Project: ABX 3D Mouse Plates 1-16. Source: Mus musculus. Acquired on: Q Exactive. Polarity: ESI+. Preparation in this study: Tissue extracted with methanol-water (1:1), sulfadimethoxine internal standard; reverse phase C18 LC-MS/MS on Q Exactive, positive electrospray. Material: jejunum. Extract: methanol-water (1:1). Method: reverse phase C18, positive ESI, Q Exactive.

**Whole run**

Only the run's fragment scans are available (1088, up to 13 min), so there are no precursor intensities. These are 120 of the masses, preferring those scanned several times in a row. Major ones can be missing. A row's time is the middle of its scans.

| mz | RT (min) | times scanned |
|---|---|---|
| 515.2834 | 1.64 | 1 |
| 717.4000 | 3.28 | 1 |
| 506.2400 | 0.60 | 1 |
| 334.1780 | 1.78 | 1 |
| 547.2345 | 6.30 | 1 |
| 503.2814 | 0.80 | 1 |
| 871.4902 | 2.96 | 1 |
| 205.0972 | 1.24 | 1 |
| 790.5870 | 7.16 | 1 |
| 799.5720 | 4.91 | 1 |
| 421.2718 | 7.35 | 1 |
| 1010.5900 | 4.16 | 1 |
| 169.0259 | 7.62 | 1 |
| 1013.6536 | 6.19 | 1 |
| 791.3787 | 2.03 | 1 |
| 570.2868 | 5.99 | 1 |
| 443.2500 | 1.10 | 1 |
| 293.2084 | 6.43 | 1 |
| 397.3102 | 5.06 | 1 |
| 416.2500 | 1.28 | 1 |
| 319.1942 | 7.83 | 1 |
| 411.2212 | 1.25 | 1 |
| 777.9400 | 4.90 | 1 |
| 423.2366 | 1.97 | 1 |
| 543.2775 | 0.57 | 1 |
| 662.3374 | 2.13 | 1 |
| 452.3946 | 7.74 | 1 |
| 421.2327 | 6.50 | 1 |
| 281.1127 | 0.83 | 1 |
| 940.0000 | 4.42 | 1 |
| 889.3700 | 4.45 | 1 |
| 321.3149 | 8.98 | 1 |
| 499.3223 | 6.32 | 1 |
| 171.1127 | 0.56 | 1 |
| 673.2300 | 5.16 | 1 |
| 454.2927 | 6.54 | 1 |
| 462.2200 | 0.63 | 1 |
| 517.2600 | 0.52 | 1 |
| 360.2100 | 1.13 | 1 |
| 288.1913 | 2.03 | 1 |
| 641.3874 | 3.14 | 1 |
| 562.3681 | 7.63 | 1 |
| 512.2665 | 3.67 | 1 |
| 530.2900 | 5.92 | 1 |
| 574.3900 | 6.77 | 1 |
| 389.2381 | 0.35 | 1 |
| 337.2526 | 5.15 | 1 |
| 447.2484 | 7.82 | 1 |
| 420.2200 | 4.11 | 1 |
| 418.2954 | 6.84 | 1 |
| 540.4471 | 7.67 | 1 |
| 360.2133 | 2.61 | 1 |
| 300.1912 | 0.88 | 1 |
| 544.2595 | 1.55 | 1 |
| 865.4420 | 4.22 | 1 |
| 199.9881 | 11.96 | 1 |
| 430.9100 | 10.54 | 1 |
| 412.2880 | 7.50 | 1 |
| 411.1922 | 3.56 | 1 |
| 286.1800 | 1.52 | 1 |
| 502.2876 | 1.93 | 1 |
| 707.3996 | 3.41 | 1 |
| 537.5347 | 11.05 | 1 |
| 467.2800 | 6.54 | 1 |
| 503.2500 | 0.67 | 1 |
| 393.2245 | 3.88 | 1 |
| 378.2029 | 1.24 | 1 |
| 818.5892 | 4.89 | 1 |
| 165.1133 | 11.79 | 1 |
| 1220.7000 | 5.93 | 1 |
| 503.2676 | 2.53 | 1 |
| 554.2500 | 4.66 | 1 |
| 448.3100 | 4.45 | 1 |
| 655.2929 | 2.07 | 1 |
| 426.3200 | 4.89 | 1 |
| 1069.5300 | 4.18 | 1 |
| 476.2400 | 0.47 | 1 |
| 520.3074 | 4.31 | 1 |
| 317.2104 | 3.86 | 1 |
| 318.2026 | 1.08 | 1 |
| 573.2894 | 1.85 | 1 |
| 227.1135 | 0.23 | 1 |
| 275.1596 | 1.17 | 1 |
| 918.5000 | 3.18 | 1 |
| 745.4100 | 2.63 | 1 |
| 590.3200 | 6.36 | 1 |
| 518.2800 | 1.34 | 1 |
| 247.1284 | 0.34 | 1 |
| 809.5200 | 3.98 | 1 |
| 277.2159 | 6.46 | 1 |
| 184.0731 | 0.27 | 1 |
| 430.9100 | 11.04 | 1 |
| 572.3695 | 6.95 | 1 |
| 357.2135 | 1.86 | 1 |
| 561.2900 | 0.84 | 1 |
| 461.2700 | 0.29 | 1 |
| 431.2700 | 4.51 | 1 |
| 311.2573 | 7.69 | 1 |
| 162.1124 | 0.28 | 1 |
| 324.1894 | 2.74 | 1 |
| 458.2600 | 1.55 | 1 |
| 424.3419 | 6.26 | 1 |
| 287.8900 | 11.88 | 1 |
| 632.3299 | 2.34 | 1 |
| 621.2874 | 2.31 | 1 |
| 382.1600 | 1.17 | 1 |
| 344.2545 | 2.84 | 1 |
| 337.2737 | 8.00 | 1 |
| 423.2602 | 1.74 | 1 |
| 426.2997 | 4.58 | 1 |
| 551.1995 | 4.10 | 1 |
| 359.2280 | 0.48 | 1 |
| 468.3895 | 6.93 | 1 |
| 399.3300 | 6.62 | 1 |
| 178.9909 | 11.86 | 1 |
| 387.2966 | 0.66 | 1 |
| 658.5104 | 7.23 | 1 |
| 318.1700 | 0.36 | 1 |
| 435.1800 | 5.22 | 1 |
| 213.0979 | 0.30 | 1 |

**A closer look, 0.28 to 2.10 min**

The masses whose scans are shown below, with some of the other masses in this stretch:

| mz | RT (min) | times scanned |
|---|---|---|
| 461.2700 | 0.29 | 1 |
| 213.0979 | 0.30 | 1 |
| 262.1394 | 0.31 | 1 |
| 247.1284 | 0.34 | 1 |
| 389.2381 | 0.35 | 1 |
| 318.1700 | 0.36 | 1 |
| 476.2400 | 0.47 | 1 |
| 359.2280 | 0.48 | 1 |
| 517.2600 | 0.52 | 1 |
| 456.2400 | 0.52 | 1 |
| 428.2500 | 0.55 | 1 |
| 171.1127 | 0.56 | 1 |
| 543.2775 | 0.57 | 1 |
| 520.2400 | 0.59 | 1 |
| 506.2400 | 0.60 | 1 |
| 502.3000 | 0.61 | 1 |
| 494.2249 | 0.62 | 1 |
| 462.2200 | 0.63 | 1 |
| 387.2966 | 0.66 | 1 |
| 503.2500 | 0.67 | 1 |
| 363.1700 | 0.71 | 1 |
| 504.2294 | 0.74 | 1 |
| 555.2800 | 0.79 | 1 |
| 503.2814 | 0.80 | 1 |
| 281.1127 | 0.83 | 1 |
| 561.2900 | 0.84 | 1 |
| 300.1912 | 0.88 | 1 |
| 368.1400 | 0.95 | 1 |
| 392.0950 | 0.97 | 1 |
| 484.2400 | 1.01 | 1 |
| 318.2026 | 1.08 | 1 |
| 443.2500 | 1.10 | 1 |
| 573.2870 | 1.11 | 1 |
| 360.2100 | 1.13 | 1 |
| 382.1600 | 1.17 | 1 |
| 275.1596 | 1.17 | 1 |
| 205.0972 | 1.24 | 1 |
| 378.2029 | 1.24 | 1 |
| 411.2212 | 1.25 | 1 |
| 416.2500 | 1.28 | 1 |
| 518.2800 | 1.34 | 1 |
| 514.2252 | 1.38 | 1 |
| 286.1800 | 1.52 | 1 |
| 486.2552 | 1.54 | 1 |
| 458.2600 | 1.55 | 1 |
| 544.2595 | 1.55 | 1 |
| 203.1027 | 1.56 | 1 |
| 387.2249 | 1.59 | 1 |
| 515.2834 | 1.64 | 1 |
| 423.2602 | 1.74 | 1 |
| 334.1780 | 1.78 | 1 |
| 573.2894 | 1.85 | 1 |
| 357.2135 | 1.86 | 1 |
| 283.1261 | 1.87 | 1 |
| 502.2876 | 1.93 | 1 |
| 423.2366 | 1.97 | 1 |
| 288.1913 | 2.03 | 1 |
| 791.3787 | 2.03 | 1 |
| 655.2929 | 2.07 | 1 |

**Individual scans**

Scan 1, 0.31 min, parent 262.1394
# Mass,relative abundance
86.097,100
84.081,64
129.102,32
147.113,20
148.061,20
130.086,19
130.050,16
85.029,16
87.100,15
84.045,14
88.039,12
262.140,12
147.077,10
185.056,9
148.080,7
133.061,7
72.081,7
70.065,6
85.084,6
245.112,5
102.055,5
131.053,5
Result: The ion is C10H20N3O5+. Estimated probability 1.00.
Assigned peaks:
- 262.140: C10H20N3O5+ precursor
- 185.056: C7H9N2O4+
- 148.061: C5H10NO4+
- 147.113: C6H15N2O2+
- 147.077: C5H11N2O3+
- 133.061: C4H9N2O3+
- 130.086: C6H12NO2+
- 130.050: C5H8NO3+
- 102.055: C4H8NO2+
- 88.039: C3H6NO2+
- 86.097: C5H12N+
- 85.029: C4H5O2+
- 84.081: C5H10N+
- 84.045: C4H6NO+
- 72.081: C4H10N+
- 70.065: C4H8N+

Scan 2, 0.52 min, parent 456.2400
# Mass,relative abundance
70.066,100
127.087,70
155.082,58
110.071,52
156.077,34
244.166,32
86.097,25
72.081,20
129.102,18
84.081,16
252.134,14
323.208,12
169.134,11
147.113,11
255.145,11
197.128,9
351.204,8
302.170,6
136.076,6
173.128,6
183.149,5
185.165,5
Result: Fragments with one fitting formula: 173.128 C8H17N2O2+, 169.134 C9H17N2O+, 156.077 C6H10N3O2+, 155.082 C7H11N2O2+, 147.113 C6H15N2O2+, 136.076 C8H10NO+, 127.087 C6H11N2O+, 110.071 C5H8N3+, 86.097 C5H12N+, 84.081 C5H10N+, 72.081 C4H10N+, 70.066 C4H8N+. No formula scored well. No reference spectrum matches.

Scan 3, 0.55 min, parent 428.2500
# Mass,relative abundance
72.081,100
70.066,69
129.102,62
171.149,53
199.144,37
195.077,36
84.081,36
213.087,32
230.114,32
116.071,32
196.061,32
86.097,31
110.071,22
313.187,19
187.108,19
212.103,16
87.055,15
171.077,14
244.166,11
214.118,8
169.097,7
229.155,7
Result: Likely formula C19H33N5O6 ([M+H]+, ion C19H34N5O6+). Estimated probability 0.99.
Assigned peaks:
- 313.187: C14H25N4O4+
- 244.166: C11H22N3O3+
- 230.114: C9H16N3O4+
- 229.155: C11H21N2O3+
- 214.118: C9H16N3O3+
- 213.087: C9H13N2O4+
- 212.103: C9H14N3O3+
- 199.144: C10H19N2O2+
- 196.061: C9H10NO4+
- 195.077: C9H11N2O3+
- 187.108: C8H15N2O3+
- 171.149: C9H19N2O+
- 171.077: C7H11N2O3+
- 169.097: C8H13N2O2+
- 116.071: C5H10NO2+
- 110.071: C5H8N3+
- 87.055: C3H7N2O+
- 86.097: C5H12N+
- 84.081: C5H10N+
- 72.081: C4H10N+
- 70.066: C4H8N+
Structure candidates for C19H33N5O6 [M+H]+, most likely first:
- CC(C)C(N)C(=O)NC(C(=O)NC(CC(N)=O)C(=O)N1CCCC1C(=O)O)C(C)C (in silico), p=20%
- none of these, p=80%

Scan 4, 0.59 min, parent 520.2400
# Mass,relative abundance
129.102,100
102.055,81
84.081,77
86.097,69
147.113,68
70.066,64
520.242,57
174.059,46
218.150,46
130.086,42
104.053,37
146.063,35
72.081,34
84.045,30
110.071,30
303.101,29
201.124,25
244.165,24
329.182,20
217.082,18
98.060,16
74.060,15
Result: Likely formula C21H37N5O8S ([M+H]+, ion C21H38N5O8S+). Estimated probability 0.97. Class: Polypeptides.
Assigned peaks:
- 520.242: C21H38N5O8S+ precursor
- 329.182: C14H25N4O5+
- 303.101: C12H19N2O5S+
- 244.165: C11H22N3O3+
- 218.150: C9H20N3O3+
- 217.082: C8H13N2O5+
- 201.124: C9H17N2O3+
- 174.059: C7H12NO2S+
- 147.113: C6H15N2O2+
- 146.063: C6H12NOS+
- 130.086: C6H12NO2+
- 110.071: C5H8N3+
- 104.053: C4H10NS+
- 102.055: C4H8NO2+
- 98.060: C5H8NO+
- 86.097: C5H12N+
- 84.081: C5H10N+
- 84.045: C4H6NO+
- 74.060: C3H8NO+
- 72.081: C4H10N+
- 70.066: C4H8N+
Structure candidates for C21H37N5O8S [M+H]+, most likely first:
- CSCCC(NC(C)=O)C(=O)NC(CCC(=O)O)C(=O)NC(C)C(=O)NC(CCCCN)C(=O)O (in silico), p=22%
- none of these, p=78%

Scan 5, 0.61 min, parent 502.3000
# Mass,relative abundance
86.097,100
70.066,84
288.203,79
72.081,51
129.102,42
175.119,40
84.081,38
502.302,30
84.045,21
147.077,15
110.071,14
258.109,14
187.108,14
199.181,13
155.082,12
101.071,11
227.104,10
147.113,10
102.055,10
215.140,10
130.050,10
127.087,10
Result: Best ion formula, uncertain: C21H40N7O7+. Estimated probability 0.56.
Assigned peaks:
- 502.302: C21H40N7O7+ precursor
- 288.203: C12H26N5O3+
- 258.109: C10H16N3O5+
- 215.140: C10H19N2O3+
- 199.181: C11H23N2O+
- 187.108: C8H15N2O3+
- 175.119: C6H15N4O2+
- 155.082: C7H11N2O2+
- 147.113: C6H15N2O2+
- 147.077: C5H11N2O3+
- 130.050: C5H8NO3+
- 127.087: C6H11N2O+
- 110.071: C5H8N3+
- 102.055: C4H8NO2+
- 101.071: C4H9N2O+
- 86.097: C5H12N+
- 84.081: C5H10N+
- 84.045: C4H6NO+
- 72.081: C4H10N+
- 70.066: C4H8N+

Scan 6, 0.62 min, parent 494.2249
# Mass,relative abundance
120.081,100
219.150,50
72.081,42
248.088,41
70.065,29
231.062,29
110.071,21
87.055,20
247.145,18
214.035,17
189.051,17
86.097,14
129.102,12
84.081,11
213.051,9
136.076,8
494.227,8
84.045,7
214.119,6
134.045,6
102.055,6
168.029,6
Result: The ion is C22H32N5O8+. Estimated probability 0.98. Class: Polypeptides.
Assigned peaks:
- 494.227: C22H32N5O8+ precursor
- 248.088: C8H14N3O6+
- 247.145: C14H19N2O2+
- 231.062: C8H11N2O6+
- 219.150: C13H19N2O+
- 214.119: C9H16N3O3+
- 213.051: C8H9N2O5+
- 189.051: C6H9N2O5+
- 168.029: C7H6NO4+
- 136.076: C8H10NO+
- 134.045: C4H8NO4+
- 120.081: C8H10N+
- 110.071: C5H8N3+
- 102.055: C4H8NO2+
- 87.055: C3H7N2O+
- 86.097: C5H12N+
- 84.081: C5H10N+
- 84.045: C4H6NO+
- 72.081: C4H10N+
- 70.065: C4H8N+

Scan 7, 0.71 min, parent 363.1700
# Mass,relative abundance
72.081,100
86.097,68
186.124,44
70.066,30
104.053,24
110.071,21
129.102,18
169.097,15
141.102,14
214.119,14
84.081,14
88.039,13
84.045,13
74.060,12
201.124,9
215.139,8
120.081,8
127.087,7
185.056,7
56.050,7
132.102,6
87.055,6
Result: Likely formula C14H26N4O5S ([M+H]+, ion C14H27N4O5S+). Estimated probability 0.93.
Assigned peaks:
- 215.139: C10H19N2O3+
- 214.119: C9H16N3O3+
- 201.124: C9H17N2O3+
- 186.124: C8H16N3O2+
- 185.056: C7H9N2O4+
- 169.097: C8H13N2O2+
- 141.102: C7H13N2O+
- 132.102: C6H14NO2+
- 127.087: C6H11N2O+
- 120.081: C8H10N+
- 110.071: C5H8N3+
- 104.053: C4H10NS+
- 88.039: C3H6NO2+
- 87.055: C3H7N2O+
- 86.097: C5H12N+
- 84.081: C5H10N+
- 84.045: C4H6NO+
- 74.060: C3H8NO+
- 72.081: C4H10N+
- 70.066: C4H8N+
- 56.050: C3H6N+

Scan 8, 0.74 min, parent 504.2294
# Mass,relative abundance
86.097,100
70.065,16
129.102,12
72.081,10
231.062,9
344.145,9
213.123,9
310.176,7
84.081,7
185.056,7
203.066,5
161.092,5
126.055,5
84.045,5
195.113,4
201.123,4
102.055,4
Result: Likely formula C20H33N5O10 ([M+H]+, ion C20H34N5O10+). Estimated probability 0.93.
Assigned peaks:
- 344.145: C14H22N3O7+
- 310.176: C15H24N3O4+
- 231.062: C8H11N2O6+
- 213.123: C10H17N2O3+
- 203.066: C7H11N2O5+
- 201.123: C9H17N2O3+
- 195.113: C10H15N2O2+
- 185.056: C7H9N2O4+
- 161.092: C6H13N2O3+
- 126.055: C6H8NO2+
- 102.055: C4H8NO2+
- 86.097: C5H12N+
- 84.081: C5H10N+
- 84.045: C4H6NO+
- 72.081: C4H10N+
- 70.065: C4H8N+

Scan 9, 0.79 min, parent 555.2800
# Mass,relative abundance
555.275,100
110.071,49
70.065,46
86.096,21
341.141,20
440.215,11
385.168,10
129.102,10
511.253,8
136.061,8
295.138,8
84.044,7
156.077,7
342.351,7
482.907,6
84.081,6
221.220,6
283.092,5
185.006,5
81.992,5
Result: Fragments with one fitting formula: 156.077 C6H10N3O2+, 110.071 C5H8N3+, 86.096 C5H12N+, 84.081 C5H10N+, 84.044 C4H6NO+, 70.065 C4H8N+. No formula scored well. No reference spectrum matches.

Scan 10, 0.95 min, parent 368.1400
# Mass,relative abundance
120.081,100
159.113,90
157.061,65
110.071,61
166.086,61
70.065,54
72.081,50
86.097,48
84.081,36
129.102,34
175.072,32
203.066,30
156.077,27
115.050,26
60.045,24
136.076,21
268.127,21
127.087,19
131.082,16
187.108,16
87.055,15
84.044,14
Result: Fragments with one fitting formula: 159.113 C7H15N2O2+, 157.061 C6H9N2O3+, 156.077 C6H10N3O2+, 136.076 C8H10NO+, 131.082 C5H11N2O2+, 127.087 C6H11N2O+, 120.081 C8H10N+, 115.050 C4H7N2O2+, 110.071 C5H8N3+, 87.055 C3H7N2O+, 86.097 C5H12N+, 84.081 C5H10N+, 84.044 C4H6NO+, 72.081 C4H10N+, 70.065 C4H8N+, 60.045 C2H6NO+. No formula scored well. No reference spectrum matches.

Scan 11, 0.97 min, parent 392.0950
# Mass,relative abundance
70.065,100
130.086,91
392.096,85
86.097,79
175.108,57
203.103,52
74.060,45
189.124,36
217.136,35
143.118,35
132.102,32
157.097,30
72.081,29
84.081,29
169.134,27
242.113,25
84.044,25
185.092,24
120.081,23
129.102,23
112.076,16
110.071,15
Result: Likely formula C16H19NO9 ([M+Na]+, ion C16H19NNaO9+). Another ion of the same compound would help confirm this. Estimated probability 0.93.
Assigned peaks:
- 392.096: C16H19NNaO9+ precursor
- 132.102: C6H14NO2+
- 130.086: C6H12NO2+
- 120.081: C8H10N+
- 112.076: C6H10NO+
- 86.097: C5H12N+
- 84.081: C5H10N+
- 84.044: C4H6NO+
- 74.060: C3H8NO+
- 72.081: C4H10N+
- 70.065: C4H8N+

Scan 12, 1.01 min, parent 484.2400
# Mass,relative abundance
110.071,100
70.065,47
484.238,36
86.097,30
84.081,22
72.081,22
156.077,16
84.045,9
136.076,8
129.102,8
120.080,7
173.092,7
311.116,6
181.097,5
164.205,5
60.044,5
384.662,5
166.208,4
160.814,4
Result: Fragments with one fitting formula: 173.092 C7H13N2O3+, 156.077 C6H10N3O2+, 136.076 C8H10NO+, 120.080 C8H10N+, 110.071 C5H8N3+, 86.097 C5H12N+, 84.081 C5H10N+, 84.045 C4H6NO+, 72.081 C4H10N+, 70.065 C4H8N+. No formula scored well. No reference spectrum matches.

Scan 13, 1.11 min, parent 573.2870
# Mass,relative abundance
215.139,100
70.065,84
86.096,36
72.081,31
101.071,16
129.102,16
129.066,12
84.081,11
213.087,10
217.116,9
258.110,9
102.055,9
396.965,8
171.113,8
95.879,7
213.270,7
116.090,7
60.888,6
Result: Best ion formula, uncertain: C24H41N6O10+. Another ion of the same compound would help confirm this. Estimated probability 0.61.
Assigned peaks:
- 215.139: C10H19N2O3+
- 213.087: C9H13N2O4+
- 171.113: C8H15N2O2+
- 129.066: C5H9N2O2+
- 102.055: C4H8NO2+
- 101.071: C4H9N2O+
- 86.096: C5H12N+
- 84.081: C5H10N+
- 72.081: C4H10N+
- 70.065: C4H8N+

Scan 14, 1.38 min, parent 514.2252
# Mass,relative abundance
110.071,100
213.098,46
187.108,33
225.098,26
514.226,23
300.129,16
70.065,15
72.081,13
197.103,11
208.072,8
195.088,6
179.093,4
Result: Likely formula C20H31N7O9 ([M+H]+, ion C20H32N7O9+). Estimated probability 0.95.
Assigned peaks:
- 514.226: C20H32N7O9+ precursor
- 225.098: C9H13N4O3+
- 213.098: C8H13N4O3+
- 208.072: C9H10N3O3+
- 197.103: C8H13N4O2+
- 195.088: C8H11N4O2+
- 187.108: C8H15N2O3+
- 179.093: C8H11N4O+
- 110.071: C5H8N3+
- 72.081: C4H10N+
- 70.065: C4H8N+
Structure candidates for C20H31N7O9 [M+H]+, most likely first:
- CC(C)C(NC(=O)C(N)CC(=O)O)C(=O)NC(CO)C(=O)NC(Cc1cnc[nH]1)C(=O)NCC(=O)O (in silico), p=21%
- none of these, p=79%

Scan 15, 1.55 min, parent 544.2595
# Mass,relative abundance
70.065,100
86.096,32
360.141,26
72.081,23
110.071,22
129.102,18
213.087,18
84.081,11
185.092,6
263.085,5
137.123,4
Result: Likely formula C23H37N5O10 ([M+H]+, ion C23H38N5O10+). Estimated probability 0.99. Class: Polypeptides.
Assigned peaks:
- 360.141: C14H22N3O8+
- 213.087: C9H13N2O4+
- 185.092: C8H13N2O3+
- 110.071: C5H8N3+
- 86.096: C5H12N+
- 84.081: C5H10N+
- 72.081: C4H10N+
- 70.065: C4H8N+

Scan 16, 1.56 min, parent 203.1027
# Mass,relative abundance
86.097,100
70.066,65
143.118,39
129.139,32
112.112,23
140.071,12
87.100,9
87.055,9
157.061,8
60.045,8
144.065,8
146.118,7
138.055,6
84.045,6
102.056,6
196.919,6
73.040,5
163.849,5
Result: The ion is C8H15N2O4+. Estimated probability 0.99. Class: Carboxylic acids and derivatives.
Assigned peaks:
- 157.061: C6H9N2O3+ (loss of C2H6O)
- 144.065: C6H10NO3+ (loss of C2H5NO)
- 140.071: C7H10NO2+ (loss of CH5NO2)
- 138.055: C7H8NO2+
- 112.112: C7H14N+ (loss of CHNO4)
- 102.056: C4H8NO2+
- 87.055: C3H7N2O+
- 86.097: C5H12N+
- 84.045: C4H6NO+
- 73.040: C2H5N2O+
- 70.066: C4H8N+
- 60.045: C2H6NO+

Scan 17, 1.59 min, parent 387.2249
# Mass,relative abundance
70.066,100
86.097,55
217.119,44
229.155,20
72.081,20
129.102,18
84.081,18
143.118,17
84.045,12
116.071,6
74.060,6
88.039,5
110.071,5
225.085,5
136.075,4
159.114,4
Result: Likely formula C17H30N4O6 ([M+H]+, ion C17H31N4O6+). Estimated probability 0.96. Class: Polypeptides.
Assigned peaks:
- 229.155: C11H21N2O3+
- 217.119: C9H17N2O4+
- 159.114: C7H15N2O2+
- 143.118: C7H15N2O+
- 136.075: C8H10NO+
- 116.071: C5H10NO2+
- 110.071: C5H8N3+
- 88.039: C3H6NO2+
- 86.097: C5H12N+
- 84.081: C5H10N+
- 84.045: C4H6NO+
- 74.060: C3H8NO+
- 72.081: C4H10N+
- 70.066: C4H8N+
Structure candidates for C17H30N4O6 [M+H]+, most likely first:
- CCC(C)C(NC(=O)CN)C(=O)N1CCCC1C(=O)NC(C(=O)O)C(C)O (in silico), p=7%
- CC(C)CC(NC(=O)CN)C(=O)N1CCCC1C(=O)NC(C(=O)O)C(C)O (in silico), p=3%
- none of these, p=90%

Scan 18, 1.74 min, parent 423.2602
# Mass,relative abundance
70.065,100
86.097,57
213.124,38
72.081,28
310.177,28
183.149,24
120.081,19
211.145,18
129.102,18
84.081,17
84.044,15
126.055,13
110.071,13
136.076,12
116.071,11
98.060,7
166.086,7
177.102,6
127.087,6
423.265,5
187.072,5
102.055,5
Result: Likely formula C21H34N4O5 ([M+H]+, ion C21H35N4O5+). Estimated probability 0.97. Class: Polypeptides.
Assigned peaks:
- 423.265: C21H35N4O5+ precursor
- 310.177: C15H24N3O4+
- 213.124: C10H17N2O3+
- 211.145: C11H19N2O2+
- 187.072: C7H11N2O4+
- 183.149: C10H19N2O+
- 177.102: C10H13N2O+
- 166.086: C9H12NO2+
- 136.076: C8H10NO+
- 127.087: C6H11N2O+
- 126.055: C6H8NO2+
- 120.081: C8H10N+
- 116.071: C5H10NO2+
- 110.071: C5H8N3+
- 102.055: C4H8NO2+
- 98.060: C5H8NO+
- 86.097: C5H12N+
- 84.081: C5H10N+
- 84.044: C4H6NO+
- 72.081: C4H10N+
- 70.065: C4H8N+
Structure candidates for C21H34N4O5 [M+H]+, most likely first:
- CC(C)CC(N)C(=O)N1CCCC1C(=O)N1CCCC1C(=O)N1CCCC1C(=O)O (in silico), p=12%
- CCC(C)C(N)C(=O)N1CCCC1C(=O)N1CCCC1C(=O)N1CCCC1C(=O)O (in silico), p=9%
- none of these, p=79%

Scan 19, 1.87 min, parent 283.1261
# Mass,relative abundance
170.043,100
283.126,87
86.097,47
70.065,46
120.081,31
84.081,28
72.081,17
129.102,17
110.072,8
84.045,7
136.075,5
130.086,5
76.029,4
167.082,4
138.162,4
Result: Likely formula C11H20N2O5 ([M+Na]+, ion C11H20N2NaO5+). Estimated probability 0.99. Class: Carboxylic acids and derivatives.
Assigned peaks:
- 283.126: C11H20N2NaO5+ precursor
- 170.043: C5H9NNaO4+
- 167.082: C8H11N2O2+
- 136.075: C8H10NO+
- 130.086: C6H12NO2+
- 120.081: C8H10N+
- 86.097: C5H12N+
- 84.081: C5H10N+
- 84.045: C4H6NO+
- 72.081: C4H10N+
- 70.065: C4H8N+
Structure candidates for C11H20N2O5 [M+Na]+, most likely first:
- Isoleucylglutamate, CCC(C)C(N)C(=O)NC(CCC(=O)O)C(=O)O, p=10%
- Leu-Glu, CC(C)CC(N)C(=O)NC(CCC(=O)O)C(=O)O, p=5%
- none of these, p=85%

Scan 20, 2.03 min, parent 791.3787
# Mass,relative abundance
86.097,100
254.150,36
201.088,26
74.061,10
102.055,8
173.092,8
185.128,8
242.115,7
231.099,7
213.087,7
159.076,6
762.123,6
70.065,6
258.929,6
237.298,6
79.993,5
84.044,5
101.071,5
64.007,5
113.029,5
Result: Fragments with one fitting formula: 173.092 C7H13N2O3+, 102.055 C4H8NO2+, 86.097 C5H12N+, 84.044 C4H6NO+, 74.061 C3H8NO+, 70.065 C4H8N+. No formula scored well. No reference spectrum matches.

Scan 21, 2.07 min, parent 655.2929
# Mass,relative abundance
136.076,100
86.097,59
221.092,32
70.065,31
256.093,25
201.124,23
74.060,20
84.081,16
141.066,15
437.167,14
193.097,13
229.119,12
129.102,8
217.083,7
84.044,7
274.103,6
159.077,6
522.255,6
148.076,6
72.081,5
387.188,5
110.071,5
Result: Likely formula C28H42N6O12 ([M+H]+, ion C28H43N6O12+). Estimated probability 0.91.
Assigned peaks:
- 274.103: C10H16N3O6+
- 256.093: C10H14N3O5+
- 221.092: C11H13N2O3+
- 201.124: C9H17N2O3+
- 193.097: C10H13N2O2+
- 159.077: C6H11N2O3+
- 148.076: C9H10NO+
- 141.066: C6H9N2O2+
- 136.076: C8H10NO+
- 110.071: C5H8N3+
- 86.097: C5H12N+
- 84.081: C5H10N+
- 84.044: C4H6NO+
- 74.060: C3H8NO+
- 72.081: C4H10N+
- 70.065: C4H8N+

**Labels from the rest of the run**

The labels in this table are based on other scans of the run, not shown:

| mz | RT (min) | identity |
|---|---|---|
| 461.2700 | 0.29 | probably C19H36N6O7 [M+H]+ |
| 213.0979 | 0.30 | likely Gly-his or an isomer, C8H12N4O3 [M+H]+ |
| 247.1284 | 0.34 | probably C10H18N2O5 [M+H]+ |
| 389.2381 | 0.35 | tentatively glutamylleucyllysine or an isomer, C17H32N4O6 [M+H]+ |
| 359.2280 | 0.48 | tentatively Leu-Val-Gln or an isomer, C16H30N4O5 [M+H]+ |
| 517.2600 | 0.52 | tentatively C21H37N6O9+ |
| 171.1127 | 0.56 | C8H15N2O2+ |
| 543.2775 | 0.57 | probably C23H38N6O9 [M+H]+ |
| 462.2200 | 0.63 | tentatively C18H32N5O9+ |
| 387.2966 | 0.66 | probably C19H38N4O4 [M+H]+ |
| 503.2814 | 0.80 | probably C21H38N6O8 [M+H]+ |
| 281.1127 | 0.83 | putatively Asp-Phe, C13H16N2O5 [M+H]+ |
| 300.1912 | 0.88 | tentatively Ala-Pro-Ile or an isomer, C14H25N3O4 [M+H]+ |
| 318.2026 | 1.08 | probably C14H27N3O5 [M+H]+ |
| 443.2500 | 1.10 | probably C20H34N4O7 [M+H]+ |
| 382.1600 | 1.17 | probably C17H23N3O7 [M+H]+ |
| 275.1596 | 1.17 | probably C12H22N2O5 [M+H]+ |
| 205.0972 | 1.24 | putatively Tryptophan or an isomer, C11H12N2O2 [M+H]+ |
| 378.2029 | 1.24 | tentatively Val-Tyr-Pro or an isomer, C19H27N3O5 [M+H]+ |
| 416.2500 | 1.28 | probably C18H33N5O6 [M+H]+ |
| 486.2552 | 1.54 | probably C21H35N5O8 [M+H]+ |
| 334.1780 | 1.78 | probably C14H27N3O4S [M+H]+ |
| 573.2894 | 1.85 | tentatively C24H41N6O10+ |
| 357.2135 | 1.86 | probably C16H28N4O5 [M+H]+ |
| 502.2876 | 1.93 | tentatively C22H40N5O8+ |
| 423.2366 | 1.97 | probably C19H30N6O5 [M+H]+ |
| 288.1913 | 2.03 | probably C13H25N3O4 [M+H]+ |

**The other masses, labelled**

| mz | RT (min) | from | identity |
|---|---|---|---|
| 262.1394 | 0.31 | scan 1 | C10H20N3O5+ |
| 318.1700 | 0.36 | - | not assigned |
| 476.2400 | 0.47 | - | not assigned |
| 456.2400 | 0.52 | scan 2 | not assigned |
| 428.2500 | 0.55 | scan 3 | probably C19H33N5O6 [M+H]+ |
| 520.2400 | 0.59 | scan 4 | probably C21H37N5O8S [M+H]+ |
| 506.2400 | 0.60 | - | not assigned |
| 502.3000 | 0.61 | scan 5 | tentatively C21H40N7O7+ |
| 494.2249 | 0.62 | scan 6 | C22H32N5O8+ |
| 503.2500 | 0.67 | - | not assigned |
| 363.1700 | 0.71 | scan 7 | probably C14H26N4O5S [M+H]+ |
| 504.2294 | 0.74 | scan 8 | probably C20H33N5O10 [M+H]+ |
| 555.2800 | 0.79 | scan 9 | not assigned |
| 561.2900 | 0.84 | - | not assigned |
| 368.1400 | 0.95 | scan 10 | not assigned |
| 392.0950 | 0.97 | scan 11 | probably C16H19NO9 [M+Na]+ |
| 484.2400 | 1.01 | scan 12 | not assigned |
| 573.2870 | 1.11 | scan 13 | tentatively C24H41N6O10+ |
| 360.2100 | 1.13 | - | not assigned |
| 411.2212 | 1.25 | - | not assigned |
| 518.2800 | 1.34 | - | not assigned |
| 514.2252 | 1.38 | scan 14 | probably C20H31N7O9 [M+H]+ |
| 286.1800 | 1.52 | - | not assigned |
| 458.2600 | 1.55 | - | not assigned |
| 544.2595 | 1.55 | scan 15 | probably C23H37N5O10 [M+H]+ |
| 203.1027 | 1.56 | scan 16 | C8H15N2O4+ |
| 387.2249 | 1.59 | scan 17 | probably C17H30N4O6 [M+H]+ |
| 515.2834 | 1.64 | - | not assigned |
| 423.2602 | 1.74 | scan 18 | probably C21H34N4O5 [M+H]+ |
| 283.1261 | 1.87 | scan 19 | probably C11H20N2O5 [M+Na]+ |
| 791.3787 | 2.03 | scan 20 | not assigned |
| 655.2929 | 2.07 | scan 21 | probably C28H42N6O12 [M+H]+ |